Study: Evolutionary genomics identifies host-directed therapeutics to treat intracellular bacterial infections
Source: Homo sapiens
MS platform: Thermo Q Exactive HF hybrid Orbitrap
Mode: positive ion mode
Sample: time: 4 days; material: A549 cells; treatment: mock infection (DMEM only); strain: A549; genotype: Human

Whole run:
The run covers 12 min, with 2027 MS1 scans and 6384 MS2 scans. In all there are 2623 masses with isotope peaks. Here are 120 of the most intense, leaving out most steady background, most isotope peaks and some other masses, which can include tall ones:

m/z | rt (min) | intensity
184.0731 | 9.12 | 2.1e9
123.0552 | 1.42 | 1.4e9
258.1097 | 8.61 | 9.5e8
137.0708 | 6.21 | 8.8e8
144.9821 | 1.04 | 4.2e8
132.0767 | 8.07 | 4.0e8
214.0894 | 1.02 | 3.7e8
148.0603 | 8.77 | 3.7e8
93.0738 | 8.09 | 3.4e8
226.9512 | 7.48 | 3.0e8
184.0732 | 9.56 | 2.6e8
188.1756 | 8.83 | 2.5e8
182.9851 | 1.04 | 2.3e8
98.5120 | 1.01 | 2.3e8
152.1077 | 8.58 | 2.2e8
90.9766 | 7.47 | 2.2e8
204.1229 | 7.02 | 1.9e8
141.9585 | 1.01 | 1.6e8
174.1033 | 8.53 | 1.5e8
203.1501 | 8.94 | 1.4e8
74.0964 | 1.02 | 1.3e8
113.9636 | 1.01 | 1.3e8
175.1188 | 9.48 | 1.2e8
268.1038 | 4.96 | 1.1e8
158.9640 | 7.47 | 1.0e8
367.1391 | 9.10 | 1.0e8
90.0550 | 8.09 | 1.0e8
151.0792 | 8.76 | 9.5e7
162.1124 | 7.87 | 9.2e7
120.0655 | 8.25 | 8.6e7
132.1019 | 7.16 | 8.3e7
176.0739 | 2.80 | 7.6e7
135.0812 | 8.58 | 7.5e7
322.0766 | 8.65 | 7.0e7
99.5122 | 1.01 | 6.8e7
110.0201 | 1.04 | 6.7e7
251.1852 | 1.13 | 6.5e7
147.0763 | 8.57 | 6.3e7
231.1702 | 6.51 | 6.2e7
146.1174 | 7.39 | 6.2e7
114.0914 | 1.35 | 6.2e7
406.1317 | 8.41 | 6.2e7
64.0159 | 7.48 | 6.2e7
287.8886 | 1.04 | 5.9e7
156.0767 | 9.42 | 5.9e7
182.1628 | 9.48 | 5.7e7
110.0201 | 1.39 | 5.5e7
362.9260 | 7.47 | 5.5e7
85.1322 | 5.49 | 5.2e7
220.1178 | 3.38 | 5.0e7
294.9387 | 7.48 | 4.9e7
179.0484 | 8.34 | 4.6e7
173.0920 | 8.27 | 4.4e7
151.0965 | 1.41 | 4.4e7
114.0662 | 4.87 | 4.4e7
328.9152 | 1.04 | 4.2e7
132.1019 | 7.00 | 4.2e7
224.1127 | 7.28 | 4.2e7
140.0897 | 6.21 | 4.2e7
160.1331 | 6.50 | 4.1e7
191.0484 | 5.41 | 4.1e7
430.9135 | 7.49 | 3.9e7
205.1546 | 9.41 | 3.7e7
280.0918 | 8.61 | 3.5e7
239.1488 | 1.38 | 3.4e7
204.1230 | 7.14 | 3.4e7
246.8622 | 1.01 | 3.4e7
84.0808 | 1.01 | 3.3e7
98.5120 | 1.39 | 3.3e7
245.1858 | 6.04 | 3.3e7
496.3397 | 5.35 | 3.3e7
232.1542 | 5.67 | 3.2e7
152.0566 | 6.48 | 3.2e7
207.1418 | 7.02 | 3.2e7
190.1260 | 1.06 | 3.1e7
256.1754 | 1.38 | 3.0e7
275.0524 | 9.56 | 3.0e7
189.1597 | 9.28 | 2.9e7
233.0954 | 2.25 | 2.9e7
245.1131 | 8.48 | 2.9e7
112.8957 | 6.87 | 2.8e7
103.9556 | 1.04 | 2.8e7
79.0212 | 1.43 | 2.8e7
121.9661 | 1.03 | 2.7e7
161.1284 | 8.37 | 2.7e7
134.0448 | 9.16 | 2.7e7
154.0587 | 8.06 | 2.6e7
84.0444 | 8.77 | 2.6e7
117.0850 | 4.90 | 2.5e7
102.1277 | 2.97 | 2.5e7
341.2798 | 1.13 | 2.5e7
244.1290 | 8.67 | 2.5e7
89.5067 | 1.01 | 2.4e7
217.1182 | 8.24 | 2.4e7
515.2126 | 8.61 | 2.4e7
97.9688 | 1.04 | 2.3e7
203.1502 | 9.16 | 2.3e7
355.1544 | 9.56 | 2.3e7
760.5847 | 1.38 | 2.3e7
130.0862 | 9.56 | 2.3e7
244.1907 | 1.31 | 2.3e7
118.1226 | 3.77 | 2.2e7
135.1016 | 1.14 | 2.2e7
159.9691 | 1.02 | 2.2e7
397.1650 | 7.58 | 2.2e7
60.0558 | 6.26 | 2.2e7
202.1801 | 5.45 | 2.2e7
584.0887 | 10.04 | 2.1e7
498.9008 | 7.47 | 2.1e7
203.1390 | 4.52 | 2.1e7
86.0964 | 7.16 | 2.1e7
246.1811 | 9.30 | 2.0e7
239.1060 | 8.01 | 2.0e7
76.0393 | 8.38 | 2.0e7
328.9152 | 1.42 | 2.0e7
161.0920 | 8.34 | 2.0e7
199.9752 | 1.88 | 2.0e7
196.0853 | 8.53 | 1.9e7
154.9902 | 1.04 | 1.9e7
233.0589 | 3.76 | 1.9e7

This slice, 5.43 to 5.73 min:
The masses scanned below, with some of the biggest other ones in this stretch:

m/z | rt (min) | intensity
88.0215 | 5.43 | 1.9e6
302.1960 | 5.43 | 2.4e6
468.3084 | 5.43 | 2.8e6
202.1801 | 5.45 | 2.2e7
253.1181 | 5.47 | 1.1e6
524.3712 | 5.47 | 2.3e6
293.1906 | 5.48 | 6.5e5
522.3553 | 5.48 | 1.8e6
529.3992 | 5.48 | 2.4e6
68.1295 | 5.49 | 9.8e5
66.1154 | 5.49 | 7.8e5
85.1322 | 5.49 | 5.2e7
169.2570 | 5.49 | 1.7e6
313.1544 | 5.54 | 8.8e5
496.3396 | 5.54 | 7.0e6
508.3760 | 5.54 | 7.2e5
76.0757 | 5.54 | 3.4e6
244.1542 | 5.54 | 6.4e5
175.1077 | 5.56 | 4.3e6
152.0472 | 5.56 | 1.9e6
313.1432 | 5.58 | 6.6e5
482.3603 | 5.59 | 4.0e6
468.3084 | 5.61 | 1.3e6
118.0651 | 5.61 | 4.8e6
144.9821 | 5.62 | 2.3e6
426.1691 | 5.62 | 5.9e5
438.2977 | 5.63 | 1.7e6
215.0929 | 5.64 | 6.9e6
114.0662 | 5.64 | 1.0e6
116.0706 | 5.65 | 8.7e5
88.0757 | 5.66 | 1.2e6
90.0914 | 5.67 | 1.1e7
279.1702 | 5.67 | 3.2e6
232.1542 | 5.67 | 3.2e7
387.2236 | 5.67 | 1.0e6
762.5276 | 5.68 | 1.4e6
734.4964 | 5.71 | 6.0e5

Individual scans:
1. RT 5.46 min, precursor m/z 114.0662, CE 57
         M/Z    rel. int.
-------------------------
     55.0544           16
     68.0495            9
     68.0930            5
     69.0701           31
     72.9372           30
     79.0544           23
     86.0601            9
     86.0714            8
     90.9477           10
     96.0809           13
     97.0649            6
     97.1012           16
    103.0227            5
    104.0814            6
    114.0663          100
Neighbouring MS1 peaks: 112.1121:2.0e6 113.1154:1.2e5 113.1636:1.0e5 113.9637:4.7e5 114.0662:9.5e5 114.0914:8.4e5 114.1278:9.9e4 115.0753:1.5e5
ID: Composition C4H8N3O+; not identified further. The spectrum may be mixed.

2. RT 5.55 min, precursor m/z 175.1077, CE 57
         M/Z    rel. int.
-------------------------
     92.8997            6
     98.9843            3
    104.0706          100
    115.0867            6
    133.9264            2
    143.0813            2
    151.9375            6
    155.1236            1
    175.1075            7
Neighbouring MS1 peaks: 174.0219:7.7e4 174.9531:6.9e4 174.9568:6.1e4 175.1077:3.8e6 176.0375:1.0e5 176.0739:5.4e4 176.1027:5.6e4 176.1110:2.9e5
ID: [M+H]+ of C7H14N2O3; a weak lead is methyl (2S)-2-[[(2S)-2-aminopropanoyl]amino]propanoate, COC(=O)C(C)NC(=O)C(C)N or something close to it. Confidence 0.70.
Peaks:
  m/z 175.1075 C7H15N2O3+ (precursor)
  m/z 115.0867 C5H11N2O+ loss of C2H4O2
  m/z 104.0706 C4H10NO2+ loss of C3H5NO

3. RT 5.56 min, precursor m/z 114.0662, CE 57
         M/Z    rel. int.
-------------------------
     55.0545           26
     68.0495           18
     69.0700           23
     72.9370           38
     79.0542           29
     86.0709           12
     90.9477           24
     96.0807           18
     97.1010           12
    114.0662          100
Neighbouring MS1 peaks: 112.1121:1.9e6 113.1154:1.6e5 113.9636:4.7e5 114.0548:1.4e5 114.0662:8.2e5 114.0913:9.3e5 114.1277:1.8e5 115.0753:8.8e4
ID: Tentative composition C4H8N3O+. The spectrum may be mixed.

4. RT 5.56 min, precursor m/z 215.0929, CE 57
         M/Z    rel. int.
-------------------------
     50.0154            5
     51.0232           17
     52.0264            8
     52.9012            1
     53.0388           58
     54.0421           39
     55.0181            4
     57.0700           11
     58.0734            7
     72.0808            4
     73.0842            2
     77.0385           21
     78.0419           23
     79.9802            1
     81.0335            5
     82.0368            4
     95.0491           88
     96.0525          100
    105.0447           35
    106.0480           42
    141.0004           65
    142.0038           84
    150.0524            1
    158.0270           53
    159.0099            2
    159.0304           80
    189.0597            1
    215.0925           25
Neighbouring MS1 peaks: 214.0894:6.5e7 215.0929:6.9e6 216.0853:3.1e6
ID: Mass differences fit C4H8 to 159.0304. Low-mass fragments fit 105.0447 C6H5N2+, 95.0491 C6H7O+, 77.0385 C6H5+, 57.0700 C4H9+, 53.0388 C4H5+, 51.0232 C4H3+.

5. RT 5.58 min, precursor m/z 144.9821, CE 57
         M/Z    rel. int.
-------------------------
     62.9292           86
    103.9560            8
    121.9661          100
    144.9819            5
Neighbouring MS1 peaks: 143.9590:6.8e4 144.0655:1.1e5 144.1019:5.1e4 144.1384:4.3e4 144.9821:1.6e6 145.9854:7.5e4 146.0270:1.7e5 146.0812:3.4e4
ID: Reads as inorganic or metal-containing ion. Confidence 0.80.

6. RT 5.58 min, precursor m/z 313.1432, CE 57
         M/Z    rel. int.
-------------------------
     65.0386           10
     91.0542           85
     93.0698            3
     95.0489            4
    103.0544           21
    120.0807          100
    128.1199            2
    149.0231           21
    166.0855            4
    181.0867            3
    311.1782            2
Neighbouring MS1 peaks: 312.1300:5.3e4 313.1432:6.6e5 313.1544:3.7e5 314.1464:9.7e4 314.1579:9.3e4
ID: Low-mass fragments fit 149.0231 C8H5O3+, 120.0807 C8H10N+, 103.0544 C8H7+, 91.0542 C7H7+, 65.0386 C5H5+. Commonly read as 149.0231 (phthalate), 120.0807 (phenylalanine immonium), 91.0542 (benzyl or tropylium), though other structures fit.

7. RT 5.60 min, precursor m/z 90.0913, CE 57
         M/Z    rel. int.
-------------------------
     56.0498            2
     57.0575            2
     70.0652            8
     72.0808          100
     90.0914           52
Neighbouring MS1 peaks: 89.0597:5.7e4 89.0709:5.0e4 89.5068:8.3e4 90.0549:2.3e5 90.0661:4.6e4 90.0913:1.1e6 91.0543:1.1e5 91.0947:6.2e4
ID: Likely Dimethylethanolamine, CN(C)CCO (C4H11NO, [M+H]+). Confidence 0.77. Class: Organonitrogen compounds.
Possible structures for C4H11NO [M+H]+ (probability):
  Dimethylethanolamine, CN(C)CCO (77%)
  none of these (23%)
Peaks:
  m/z 90.0914 C4H12NO+ (precursor)
  m/z 72.0808 C4H10N+ loss of H2O

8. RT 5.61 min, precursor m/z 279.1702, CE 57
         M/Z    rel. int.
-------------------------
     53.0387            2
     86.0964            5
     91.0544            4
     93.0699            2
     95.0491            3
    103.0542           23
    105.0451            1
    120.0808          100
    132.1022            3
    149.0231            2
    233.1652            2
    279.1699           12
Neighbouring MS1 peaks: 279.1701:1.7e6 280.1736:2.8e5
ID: [M+H]+ of C15H22N2O3; a weak lead is 2-[[(2S)-2-amino-3-phenylpropanoyl]amino]hexanoic acid, CCCCC(NC(=O)C(N)Cc1ccccc1)C(=O)O or something close to it. Confidence 0.52.
Peaks:
  m/z 279.1699 C15H23N2O3+ (precursor)
  m/z 120.0808 C8H10N+ loss of C7H13NO3
  m/z 103.0542 C8H7+ loss of C7H16N2O3
  m/z 86.0964 C5H12N+ loss of C10H11NO3

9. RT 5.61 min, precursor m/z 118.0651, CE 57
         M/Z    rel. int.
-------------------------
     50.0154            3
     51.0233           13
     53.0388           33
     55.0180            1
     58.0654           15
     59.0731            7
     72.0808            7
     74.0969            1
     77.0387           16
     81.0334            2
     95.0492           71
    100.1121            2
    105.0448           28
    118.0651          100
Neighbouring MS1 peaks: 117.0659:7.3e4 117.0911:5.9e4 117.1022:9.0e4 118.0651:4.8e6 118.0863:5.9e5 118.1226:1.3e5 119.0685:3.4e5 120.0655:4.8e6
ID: Composition C8H8N+; not identified further.

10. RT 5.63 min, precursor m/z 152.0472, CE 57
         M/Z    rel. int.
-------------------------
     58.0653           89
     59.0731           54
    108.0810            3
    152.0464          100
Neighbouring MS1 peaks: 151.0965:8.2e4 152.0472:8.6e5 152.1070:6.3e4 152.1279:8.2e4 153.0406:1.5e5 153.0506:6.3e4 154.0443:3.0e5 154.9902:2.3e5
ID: Likely formula C6H11NO ([M+K]+, ion C6H11KNO+). Another ion of the same compound would help confirm this. Confidence 0.74.
Peaks:
  m/z 152.0464 C6H11KNO+ (precursor)
  m/z 58.0653 C3H8N+ loss of C3H3KO

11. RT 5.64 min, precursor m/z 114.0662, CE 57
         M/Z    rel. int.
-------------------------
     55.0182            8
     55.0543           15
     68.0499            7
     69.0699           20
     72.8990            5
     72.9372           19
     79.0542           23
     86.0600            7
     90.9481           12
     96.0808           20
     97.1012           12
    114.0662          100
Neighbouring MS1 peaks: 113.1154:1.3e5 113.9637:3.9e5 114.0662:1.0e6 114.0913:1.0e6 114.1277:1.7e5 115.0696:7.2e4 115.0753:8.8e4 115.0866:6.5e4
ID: Composition C4H8N3O+; not identified further. The spectrum may be mixed.

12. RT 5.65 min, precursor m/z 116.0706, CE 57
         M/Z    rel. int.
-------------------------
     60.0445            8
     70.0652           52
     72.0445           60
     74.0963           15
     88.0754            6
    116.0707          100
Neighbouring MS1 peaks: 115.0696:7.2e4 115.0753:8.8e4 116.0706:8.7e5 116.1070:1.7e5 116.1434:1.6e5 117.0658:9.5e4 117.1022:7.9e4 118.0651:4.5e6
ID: Likely Proline, O=C(O)C1CCCN1 (C5H9NO2, [M+H]+). Confidence 0.75.
Possible structures for C5H9NO2 [M+H]+ (probability):
  Proline, O=C(O)C1CCCN1 (75%)
  none of these (25%)
Peaks:
  m/z 116.0707 C5H10NO2+ (precursor)
  m/z 88.0754 C4H10NO+ loss of CO
  m/z 72.0445 C3H6NO+ loss of C2H4O
  m/z 70.0652 C4H8N+ pyrrolinium (proline/pyrrolidine immonium)
  m/z 60.0445 C2H6NO+ loss of C3H4O

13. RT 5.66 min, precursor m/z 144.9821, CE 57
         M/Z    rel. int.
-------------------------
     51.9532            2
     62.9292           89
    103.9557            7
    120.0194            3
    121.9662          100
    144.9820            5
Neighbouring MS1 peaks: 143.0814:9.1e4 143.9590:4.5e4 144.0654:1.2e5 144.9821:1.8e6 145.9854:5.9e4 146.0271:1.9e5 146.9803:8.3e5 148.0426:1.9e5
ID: Reads as inorganic or metal-containing ion. Confidence 0.80.

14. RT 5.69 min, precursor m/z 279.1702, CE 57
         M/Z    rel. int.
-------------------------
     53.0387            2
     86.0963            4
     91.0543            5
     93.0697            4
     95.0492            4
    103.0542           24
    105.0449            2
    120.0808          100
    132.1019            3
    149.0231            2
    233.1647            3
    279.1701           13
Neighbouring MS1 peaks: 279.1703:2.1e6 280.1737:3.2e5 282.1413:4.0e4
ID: [M+H]+ of C15H22N2O3; a weak lead is 2-[[(2S)-2-amino-3-phenylpropanoyl]amino]hexanoic acid, CCCCC(NC(=O)C(N)Cc1ccccc1)C(=O)O or something close to it. Confidence 0.52.
Peaks:
  m/z 279.1701 C15H23N2O3+ (precursor)
  m/z 120.0808 C8H10N+ loss of C7H13NO3
  m/z 103.0542 C8H7+ loss of C7H16N2O3
  m/z 95.0492 C6H7O+ loss of C9H16N2O2
  m/z 91.0543 C7H7+ loss of C8H16N2O3

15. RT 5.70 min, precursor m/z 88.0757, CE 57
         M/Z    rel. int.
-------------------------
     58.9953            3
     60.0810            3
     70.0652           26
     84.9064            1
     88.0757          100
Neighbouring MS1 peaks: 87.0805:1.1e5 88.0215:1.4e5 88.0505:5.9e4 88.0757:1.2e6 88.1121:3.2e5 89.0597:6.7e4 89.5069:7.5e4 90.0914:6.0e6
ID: Composition C4H10NO+; not identified further. May be an in-source fragment. Confidence 1.00.
Peaks:
  m/z 88.0757 C4H10NO+ (precursor)
  m/z 70.0652 C4H8N+ loss of H2O
  m/z 60.0810 C3H10N+ loss of CO

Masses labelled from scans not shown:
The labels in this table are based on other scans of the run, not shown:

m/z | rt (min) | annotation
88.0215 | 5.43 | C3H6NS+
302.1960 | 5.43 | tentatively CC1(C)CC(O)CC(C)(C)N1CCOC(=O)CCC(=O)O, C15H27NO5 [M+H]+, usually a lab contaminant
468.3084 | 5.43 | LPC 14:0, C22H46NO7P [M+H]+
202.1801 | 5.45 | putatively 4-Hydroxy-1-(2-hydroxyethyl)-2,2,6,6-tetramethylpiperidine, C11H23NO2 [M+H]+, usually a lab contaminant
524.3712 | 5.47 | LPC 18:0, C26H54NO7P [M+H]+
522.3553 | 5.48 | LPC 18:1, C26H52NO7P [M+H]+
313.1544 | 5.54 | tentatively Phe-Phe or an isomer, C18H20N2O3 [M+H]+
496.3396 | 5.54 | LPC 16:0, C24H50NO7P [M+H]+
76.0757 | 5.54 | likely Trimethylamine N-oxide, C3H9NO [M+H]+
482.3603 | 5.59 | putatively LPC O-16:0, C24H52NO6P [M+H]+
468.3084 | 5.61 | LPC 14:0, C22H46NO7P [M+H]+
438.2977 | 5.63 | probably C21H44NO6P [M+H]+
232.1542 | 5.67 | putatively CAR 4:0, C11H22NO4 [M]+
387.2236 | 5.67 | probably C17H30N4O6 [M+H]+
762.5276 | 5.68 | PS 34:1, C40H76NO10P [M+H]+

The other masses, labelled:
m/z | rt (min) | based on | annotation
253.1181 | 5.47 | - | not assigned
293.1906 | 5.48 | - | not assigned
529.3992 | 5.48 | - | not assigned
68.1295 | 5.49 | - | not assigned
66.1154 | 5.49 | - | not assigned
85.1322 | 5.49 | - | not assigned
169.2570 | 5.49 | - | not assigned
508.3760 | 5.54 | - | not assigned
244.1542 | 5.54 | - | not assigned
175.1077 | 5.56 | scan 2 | tentatively methyl (2S)-2-[[(2S)-2-aminopropanoyl]amino]propanoate or an isomer, C7H14N2O3 [M+H]+
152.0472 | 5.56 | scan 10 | probably C6H11NO [M+K]+
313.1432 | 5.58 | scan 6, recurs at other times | not assigned (perhaps background, or a peak's tail)
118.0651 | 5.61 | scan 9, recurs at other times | probably C8H8N+ (perhaps background, or a peak's tail)
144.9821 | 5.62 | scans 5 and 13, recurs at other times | probably an inorganic or metal-containing ion (perhaps background, or a peak's tail)
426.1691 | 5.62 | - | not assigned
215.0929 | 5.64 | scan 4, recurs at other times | not assigned (perhaps background, or a peak's tail)
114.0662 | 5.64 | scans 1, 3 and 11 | probably C4H8N3O+ (the spectrum may be mixed)
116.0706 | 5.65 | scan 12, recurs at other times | likely Proline, C5H9NO2 [M+H]+ (perhaps background, or a peak's tail)
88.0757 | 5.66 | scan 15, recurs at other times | C4H10NO+ (perhaps background, or a peak's tail)
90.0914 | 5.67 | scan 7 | likely Dimethylethanolamine, C4H11NO [M+H]+
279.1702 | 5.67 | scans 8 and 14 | tentatively 2-[[(2S)-2-amino-3-phenylpropanoyl]amino]hexanoic acid or an isomer, C15H22N2O3 [M+H]+
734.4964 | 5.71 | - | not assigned